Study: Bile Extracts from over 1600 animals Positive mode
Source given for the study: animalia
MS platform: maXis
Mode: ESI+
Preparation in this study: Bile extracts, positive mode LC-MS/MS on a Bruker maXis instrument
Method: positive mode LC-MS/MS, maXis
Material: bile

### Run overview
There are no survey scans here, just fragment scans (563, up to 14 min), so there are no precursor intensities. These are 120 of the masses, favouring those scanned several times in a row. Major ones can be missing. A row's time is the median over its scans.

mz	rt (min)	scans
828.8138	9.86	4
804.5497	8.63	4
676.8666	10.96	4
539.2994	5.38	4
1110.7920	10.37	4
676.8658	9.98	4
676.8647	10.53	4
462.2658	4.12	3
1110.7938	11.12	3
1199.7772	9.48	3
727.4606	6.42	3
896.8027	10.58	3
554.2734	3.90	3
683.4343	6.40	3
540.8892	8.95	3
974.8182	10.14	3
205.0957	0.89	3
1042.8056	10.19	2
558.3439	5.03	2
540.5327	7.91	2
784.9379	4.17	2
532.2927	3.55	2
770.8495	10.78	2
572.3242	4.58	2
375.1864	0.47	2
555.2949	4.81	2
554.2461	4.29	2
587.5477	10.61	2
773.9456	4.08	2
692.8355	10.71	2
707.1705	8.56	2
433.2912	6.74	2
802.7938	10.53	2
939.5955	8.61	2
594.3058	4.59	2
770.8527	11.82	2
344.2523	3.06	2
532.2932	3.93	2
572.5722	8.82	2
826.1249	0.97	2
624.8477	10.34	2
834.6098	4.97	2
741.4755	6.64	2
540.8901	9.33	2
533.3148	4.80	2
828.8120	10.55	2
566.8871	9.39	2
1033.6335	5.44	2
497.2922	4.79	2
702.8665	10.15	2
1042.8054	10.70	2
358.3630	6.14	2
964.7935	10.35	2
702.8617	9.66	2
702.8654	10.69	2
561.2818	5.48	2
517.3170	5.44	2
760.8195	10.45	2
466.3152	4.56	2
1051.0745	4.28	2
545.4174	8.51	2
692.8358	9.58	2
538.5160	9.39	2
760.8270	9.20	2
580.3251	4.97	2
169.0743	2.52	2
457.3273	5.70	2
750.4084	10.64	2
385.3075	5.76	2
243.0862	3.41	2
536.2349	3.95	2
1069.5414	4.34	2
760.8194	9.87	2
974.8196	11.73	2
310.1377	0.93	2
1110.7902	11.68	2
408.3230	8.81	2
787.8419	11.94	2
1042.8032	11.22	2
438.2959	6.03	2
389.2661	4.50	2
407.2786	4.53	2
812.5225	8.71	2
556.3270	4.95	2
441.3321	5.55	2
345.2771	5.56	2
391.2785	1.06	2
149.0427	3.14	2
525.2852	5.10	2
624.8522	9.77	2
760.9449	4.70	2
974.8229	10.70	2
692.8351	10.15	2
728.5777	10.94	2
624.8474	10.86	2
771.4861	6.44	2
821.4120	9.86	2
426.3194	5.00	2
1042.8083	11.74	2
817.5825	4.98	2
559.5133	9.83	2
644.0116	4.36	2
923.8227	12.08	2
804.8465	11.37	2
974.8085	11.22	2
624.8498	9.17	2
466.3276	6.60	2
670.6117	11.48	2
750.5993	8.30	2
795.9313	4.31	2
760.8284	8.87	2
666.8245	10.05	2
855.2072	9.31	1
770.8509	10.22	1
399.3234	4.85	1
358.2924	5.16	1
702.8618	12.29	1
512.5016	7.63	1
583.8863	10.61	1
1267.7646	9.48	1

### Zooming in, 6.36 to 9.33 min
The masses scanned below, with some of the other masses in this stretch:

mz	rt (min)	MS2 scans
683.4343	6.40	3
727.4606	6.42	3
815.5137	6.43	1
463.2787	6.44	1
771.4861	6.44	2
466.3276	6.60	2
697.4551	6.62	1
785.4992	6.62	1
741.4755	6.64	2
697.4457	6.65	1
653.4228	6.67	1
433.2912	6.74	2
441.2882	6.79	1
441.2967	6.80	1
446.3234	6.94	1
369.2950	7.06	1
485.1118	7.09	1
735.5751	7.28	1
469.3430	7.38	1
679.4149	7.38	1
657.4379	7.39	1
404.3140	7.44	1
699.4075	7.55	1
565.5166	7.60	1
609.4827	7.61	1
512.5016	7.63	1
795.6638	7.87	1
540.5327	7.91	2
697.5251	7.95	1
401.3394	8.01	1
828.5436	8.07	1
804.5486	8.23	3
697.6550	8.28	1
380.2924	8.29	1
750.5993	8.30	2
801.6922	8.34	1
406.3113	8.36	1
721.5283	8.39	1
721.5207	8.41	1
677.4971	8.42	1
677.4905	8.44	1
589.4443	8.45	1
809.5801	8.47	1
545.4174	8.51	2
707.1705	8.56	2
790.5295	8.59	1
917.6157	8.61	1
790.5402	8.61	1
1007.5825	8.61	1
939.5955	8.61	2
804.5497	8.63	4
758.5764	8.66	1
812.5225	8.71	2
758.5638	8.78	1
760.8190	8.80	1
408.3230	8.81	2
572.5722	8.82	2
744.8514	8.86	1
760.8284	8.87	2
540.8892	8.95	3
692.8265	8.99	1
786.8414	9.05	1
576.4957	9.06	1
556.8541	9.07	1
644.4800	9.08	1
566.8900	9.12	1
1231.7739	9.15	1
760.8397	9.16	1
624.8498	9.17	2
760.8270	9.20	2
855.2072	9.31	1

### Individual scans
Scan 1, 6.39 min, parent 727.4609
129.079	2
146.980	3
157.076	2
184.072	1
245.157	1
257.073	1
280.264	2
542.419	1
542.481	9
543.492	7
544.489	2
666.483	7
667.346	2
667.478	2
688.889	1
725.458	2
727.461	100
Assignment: Best ion formula, uncertain: C37H68NaO12+. Another ion of the same compound would help confirm this.

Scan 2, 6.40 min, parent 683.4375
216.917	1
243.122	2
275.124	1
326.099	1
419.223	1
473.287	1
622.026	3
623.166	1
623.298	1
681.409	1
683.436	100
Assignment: Best ion formula, uncertain: C35H64NaO11+. Another ion of the same compound would help confirm this.

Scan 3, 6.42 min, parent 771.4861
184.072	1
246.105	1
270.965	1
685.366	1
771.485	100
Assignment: A weak lead: PS 34:5, C40H68NO10P, [M+NH4]+.
Peak formulas, by exact mass: 184.072: C5H15NO4P+ | 771.485: C40H72N2O10P+ (precursor)

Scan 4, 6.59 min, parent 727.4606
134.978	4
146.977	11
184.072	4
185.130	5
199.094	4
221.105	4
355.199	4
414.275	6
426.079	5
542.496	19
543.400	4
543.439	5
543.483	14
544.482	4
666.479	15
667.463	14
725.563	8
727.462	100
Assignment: [M+Na]+ of C37H68O12; best candidate, uncertain: CCCCCCCCCc1ccc(OCCOCCOCCOCCOCCOCCOCCOCCOCCOCCOCCO)cc1. Another ion of the same compound would help confirm this.
Peak formulas, by exact mass: 667.463: C34H67O12+ loss of C3HNa | 727.462: C37H68NaO12+ (precursor)

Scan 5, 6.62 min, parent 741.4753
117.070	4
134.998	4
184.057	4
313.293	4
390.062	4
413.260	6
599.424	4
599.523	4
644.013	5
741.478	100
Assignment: Best ion formula, uncertain: C38H70NaO12+. Another ion of the same compound would help confirm this.

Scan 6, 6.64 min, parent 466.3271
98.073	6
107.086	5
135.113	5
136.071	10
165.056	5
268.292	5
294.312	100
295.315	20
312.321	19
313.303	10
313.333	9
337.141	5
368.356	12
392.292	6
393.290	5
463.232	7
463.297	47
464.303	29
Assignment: Ion formula C23H49NO6P+; adduct and structure open. This scan alone may not settle the call.
Peak formulas, by exact mass: 107.086: C8H11+ | 294.312: C20H40N+ loss of C3H9O6P | 312.321: C20H42NO+ loss of C3H7O5P | 392.292: C20H43NO4P+ loss of C3H6O2

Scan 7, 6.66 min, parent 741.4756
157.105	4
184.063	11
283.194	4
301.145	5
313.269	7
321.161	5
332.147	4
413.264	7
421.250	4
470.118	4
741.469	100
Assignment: Best ion formula, uncertain: C38H70NaO12+. Another ion of the same compound would help confirm this.

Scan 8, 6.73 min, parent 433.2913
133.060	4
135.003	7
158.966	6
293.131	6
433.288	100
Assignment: Likely formula C24H42O5 ([M+Na]+, ion C24H42NaO5+). Another ion of the same compound would help confirm this.
Peak formulas, by exact mass: 133.060: C7H10NaO+ | 135.003: C5H4NaO3+ | 293.131: C14H22NaO5+ loss of C10H20 | 433.288: C24H42NaO5+ (precursor)

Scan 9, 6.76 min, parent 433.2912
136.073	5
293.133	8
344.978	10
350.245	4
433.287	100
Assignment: Likely formula C24H42O5 ([M+Na]+, ion C24H42NaO5+). Another ion of the same compound would help confirm this.
Peak formulas, by exact mass: 293.133: C14H22NaO5+ loss of C10H20 | 433.287: C24H42NaO5+ (precursor)

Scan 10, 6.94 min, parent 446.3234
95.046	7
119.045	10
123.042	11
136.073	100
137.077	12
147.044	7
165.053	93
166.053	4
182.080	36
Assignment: Ion formula C27H44NO4+; adduct and structure open.
Peak formulas, by exact mass: 123.042: C7H7O2+ | 136.073: C8H10NO+ | 147.044: C9H7O2+ | 165.053: C9H9O3+ | 182.080: C9H12NO3+

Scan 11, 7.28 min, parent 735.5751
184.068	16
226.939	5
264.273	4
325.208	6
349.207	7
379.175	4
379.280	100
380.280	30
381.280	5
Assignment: Ion formula C42H80NaO8+; adduct and structure open. Likely class: Glycerolipids.

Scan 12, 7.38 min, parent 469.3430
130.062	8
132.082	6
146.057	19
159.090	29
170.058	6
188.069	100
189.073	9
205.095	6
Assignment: Ion formula C29H45N2O3+; adduct and structure open.
Peak formulas, by exact mass: 159.090: C10H11N2+ | 170.058: C11H8NO+ | 188.069: C11H10NO2+ | 205.095: C11H13N2O2+

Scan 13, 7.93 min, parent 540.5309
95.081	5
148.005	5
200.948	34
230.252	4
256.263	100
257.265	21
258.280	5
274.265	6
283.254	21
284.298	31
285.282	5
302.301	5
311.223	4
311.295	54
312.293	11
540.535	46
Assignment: Best ion formula, uncertain: C34H70NO3+. This scan alone may not settle the call.
Peak formulas, by exact mass: 256.263: C16H34NO+ | 302.301: C18H40NO2+ | 311.295: C20H39O2+ | 540.535: C34H70NO3+ (precursor)

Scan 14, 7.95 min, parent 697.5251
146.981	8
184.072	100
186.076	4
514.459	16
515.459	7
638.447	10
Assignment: Ion formula C37H75N2NaO6P+; adduct and structure open.
Peak formulas, by exact mass: 638.447: C34H66NNaO6P+ loss of C3H9N

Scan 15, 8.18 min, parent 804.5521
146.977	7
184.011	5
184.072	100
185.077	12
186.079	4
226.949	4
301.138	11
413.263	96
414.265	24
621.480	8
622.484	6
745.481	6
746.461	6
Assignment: Probably PC 38:7, C46H78NO8P, as [M+H]+. This scan alone may not settle the call.
Peak formulas, by exact mass: 184.072: C5H15NO4P+ | 301.138: C11H26O7P+ | 745.481: C43H70O8P+ loss of C3H9N

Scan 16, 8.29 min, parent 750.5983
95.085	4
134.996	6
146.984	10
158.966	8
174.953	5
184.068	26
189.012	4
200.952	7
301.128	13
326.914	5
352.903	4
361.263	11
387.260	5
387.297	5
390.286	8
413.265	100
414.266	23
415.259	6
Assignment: Best ion formula, uncertain: C41H82NO10+. The selected precursor is its M+2 isotope peak.

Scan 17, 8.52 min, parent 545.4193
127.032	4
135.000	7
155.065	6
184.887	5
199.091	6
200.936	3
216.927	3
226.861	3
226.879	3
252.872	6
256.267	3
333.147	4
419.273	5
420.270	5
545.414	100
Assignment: Best ion formula, uncertain: C32H58NaO5+. This scan alone may not settle the call.

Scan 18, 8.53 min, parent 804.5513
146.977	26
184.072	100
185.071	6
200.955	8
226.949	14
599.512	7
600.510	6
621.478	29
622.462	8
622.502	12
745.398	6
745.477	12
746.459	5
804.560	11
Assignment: Probably PC 38:7, C46H78NO8P, as [M+H]+.
Peak formulas, by exact mass: 184.072: C5H15NO4P+ | 745.477: C43H70O8P+ loss of C3H9N

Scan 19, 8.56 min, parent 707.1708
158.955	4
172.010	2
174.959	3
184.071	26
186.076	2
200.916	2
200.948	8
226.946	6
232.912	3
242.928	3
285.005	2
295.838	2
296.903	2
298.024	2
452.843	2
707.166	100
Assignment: Reads as siloxane background ion. This scan alone may not settle the call.

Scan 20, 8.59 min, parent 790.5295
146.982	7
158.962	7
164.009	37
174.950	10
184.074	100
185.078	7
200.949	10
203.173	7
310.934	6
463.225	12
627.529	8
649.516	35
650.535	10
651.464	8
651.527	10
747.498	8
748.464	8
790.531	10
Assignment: Best ion formula, uncertain: C45H77NO8P+.
Peak formulas, by exact mass: 146.982: C4H4O4P+ | 164.009: C4H7NO4P+ | 627.529: C41H71O4+ loss of C4H6NO4P | 649.516: C43H69O4+ loss of C2H8NO4P | 747.498: C43H72O8P+ loss of C2H5N | 790.531: C45H77NO8P+ (precursor)

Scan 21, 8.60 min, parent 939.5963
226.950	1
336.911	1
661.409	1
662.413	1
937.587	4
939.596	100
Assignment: Best ion formula, uncertain: C51H88O13P+. This scan alone may not settle the call.

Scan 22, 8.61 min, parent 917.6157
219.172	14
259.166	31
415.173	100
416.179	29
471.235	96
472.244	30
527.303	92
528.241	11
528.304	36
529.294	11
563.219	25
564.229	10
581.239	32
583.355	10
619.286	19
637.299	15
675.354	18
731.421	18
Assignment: [M+H]+ of C56H84O10; best candidate, uncertain: CC(C)(C)c1cc(CCC(=O)OCC(CO)(COC(=O)CCc2cc(C(C)(C)C)c(O)c(C(C)(C)C)c2)COC(=O)CCc2cc(C(C)(C)C)c(O)c(C(C)(C)C)c2)cc(C(C)(C)C)c1O. This scan alone may not settle the call.
Possible structures for C56H84O10 [M+H]+ (probability): CC(C)(C)c1cc(CCC(=O)OCC(CO)(COC(=O)CCc2cc(C(C)(C)C)c(O)c(C(C)(C)C)c2)COC(=O)CCc2cc(C(C)(C)C)c(O)c(C(C)(C)C)c2)cc(C(C)(C)C)c1O: 0.67 | not listed: 0.33
Peak formulas, by exact mass: 219.172: C15H23O+ | 259.166: C17H23O2+ | 415.173: C23H27O7+ | 471.235: C27H35O7+ | 563.219: C32H35O9+ | 581.239: C32H37O10+ | 583.355: C35H51O7+ | 619.286: C36H43O9+ | 637.299: C36H45O10+ | 675.354: C40H51O9+

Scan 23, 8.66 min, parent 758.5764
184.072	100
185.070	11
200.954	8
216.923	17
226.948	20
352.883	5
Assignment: A weak lead: SM 36:4;O3, C41H77N2O7P, [M+NH4]+.
Peak formulas, by exact mass: 184.072: C5H15NO4P+

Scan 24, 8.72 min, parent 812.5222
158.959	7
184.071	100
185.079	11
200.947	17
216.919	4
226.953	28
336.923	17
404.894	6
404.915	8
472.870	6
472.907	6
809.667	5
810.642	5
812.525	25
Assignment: Best ion formula, uncertain: C47H75NO8P+. This scan alone may not settle the call.
Peak formulas, by exact mass: 184.071: C5H15NO4P+ | 185.079: C9H13O4+ | 812.525: C47H75NO8P+ (precursor)

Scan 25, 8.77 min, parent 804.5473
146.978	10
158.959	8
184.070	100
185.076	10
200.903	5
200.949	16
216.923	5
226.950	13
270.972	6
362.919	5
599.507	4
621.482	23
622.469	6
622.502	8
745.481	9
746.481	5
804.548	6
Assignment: Best ion formula, uncertain: C46H79NO8P+.
Peak formulas, by exact mass: 745.481: C43H70O8P+ loss of C3H9N | 804.548: C46H79NO8P+ (precursor)

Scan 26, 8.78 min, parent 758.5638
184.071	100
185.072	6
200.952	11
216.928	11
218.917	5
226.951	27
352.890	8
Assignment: Likely formula C42H80NO8P ([M+H]+, ion C42H81NO8P+).
Peak formulas, by exact mass: 184.071: C5H15NO4P+

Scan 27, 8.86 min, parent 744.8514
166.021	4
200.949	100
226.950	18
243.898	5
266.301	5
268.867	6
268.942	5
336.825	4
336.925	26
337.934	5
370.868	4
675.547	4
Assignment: Likely salt cluster ion: C8H13O22PNa11+.

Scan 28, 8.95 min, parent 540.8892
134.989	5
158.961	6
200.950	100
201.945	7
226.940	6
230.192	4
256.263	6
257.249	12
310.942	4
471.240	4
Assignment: Reads as inorganic or metal-containing ion.

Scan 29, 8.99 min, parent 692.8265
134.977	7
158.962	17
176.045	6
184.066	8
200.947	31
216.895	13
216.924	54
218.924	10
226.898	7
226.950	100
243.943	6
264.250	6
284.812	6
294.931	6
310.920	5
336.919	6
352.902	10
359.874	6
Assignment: Reads as inorganic or metal-containing ion.

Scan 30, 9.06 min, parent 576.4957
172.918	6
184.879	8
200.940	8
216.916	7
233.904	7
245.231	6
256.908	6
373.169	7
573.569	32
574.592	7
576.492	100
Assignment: Ion formula C34H67NNaO4+; adduct and structure open. Another ion of the same compound would help confirm this.

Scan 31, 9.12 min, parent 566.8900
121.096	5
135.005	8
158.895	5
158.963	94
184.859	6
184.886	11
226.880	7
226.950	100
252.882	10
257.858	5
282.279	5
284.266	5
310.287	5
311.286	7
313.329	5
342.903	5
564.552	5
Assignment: Reads as salt cluster ion. This scan alone may not settle the call.

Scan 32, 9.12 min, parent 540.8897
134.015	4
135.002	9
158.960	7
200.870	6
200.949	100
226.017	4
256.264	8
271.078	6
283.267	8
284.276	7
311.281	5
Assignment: Reads as inorganic or metal-containing ion.

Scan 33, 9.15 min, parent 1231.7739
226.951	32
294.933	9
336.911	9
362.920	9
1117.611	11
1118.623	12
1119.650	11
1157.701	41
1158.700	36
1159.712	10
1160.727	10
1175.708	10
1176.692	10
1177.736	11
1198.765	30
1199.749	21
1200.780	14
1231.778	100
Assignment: Mass differences fit CH4O to 1199.749, 3 H2O to 1177.736, C4H8 to 1175.708.

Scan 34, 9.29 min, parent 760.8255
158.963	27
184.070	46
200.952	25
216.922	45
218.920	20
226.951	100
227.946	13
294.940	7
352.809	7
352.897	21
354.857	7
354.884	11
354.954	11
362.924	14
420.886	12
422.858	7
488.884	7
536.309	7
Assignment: Likely salt cluster ion: C10H10O20ClNa12+.

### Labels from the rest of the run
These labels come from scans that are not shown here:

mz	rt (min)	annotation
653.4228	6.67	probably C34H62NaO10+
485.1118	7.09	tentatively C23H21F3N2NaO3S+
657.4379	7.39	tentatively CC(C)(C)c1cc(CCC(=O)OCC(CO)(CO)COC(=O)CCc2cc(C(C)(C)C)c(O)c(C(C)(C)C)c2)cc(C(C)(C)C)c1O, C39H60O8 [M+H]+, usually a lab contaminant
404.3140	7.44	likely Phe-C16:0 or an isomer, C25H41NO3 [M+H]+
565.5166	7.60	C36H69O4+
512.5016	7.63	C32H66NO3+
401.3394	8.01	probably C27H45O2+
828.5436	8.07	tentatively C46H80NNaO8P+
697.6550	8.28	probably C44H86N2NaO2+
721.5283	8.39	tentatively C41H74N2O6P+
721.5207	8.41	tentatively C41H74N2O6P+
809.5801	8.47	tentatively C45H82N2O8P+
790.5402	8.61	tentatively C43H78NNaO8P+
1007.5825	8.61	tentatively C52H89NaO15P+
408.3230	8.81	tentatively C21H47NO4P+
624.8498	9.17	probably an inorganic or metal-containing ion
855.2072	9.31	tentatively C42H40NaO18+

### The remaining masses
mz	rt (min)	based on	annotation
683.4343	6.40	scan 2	tentatively C35H64NaO11+
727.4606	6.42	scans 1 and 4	tentatively CCCCCCCCCc1ccc(OCCOCCOCCOCCOCCOCCOCCOCCOCCOCCOCCO)cc1, C37H68O12 [M+Na]+, usually a lab contaminant
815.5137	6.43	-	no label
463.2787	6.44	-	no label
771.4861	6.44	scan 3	tentatively PS 34:5, C40H68NO10P [M+NH4]+
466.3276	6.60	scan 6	probably C23H49NO6P+
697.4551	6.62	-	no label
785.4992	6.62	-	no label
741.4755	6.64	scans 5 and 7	tentatively C38H70NaO12+
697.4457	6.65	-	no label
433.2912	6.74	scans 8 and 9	probably C24H42O5 [M+Na]+
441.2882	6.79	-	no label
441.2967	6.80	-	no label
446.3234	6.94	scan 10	C27H44NO4+
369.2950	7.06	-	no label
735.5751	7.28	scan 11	C42H80NaO8+
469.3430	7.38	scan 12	C29H45N2O3+
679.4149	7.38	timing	probably [M+Na]+ of the molecule that gives 657.4379 (C39H60O8), usually a lab contaminant
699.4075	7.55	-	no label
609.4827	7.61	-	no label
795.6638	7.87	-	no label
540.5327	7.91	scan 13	tentatively C34H70NO3+
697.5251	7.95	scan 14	C37H75N2NaO6P+
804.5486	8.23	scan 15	likely PC 38:7, C46H78NO8P [M+H]+
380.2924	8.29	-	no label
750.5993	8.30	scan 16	perhaps an isotope peak of C41H82NO10+
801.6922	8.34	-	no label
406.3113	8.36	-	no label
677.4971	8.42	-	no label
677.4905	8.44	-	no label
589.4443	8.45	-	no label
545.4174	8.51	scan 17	tentatively C32H58NaO5+
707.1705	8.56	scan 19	probably a siloxane background ion
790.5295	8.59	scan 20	tentatively C45H77NO8P+
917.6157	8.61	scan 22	tentatively CC(C)(C)c1cc(CCC(=O)OCC(CO)(COC(=O)CCc2cc(C(C)(C)C)c(O)c(C(C)(C)C)c2)COC(=O)CCc2cc(C(C)(C)C)c(O)c(C(C)(C)C)c2)cc(C(C)(C)C)c1O, C56H84O10 [M+H]+, usually a lab contaminant
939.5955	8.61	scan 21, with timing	tentatively C51H88O13P+, though it may just be [M+Na]+ of the molecule that gives 917.6157 (C56H84O10), usually a lab contaminant
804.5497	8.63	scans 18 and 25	likely PC 38:7, C46H78NO8P [M+H]+
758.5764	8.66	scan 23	tentatively SM 36:4;O3, C41H77N2O7P [M+NH4]+
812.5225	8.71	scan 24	tentatively C47H75NO8P+
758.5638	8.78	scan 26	probably C42H80NO8P [M+H]+
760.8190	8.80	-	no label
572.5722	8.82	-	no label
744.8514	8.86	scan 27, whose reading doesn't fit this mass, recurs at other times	no label (perhaps background, or a peak's tail)
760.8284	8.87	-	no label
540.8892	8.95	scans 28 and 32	probably an inorganic or metal-containing ion
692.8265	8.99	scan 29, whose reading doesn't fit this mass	no label
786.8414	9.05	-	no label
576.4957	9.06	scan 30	probably C34H67NNaO4+
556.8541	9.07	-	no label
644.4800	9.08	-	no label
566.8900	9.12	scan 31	probably a salt cluster ion
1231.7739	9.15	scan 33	no label
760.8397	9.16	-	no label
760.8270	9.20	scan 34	probably a salt cluster ion

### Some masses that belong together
- At 7.39 min, 2 masses probably come from one molecule, tentatively CC(C)(C)c1cc(CCC(=O)OCC(CO)(CO)COC(=O)CCc2cc(C(C)(C)C)c(O)c(C(C)(C)C)c2)cc(C(C)(C)C)c1O (C39H60O8), usually a lab contaminant: 657.4379 [M+H]+ and 679.4149 [M+Na]+.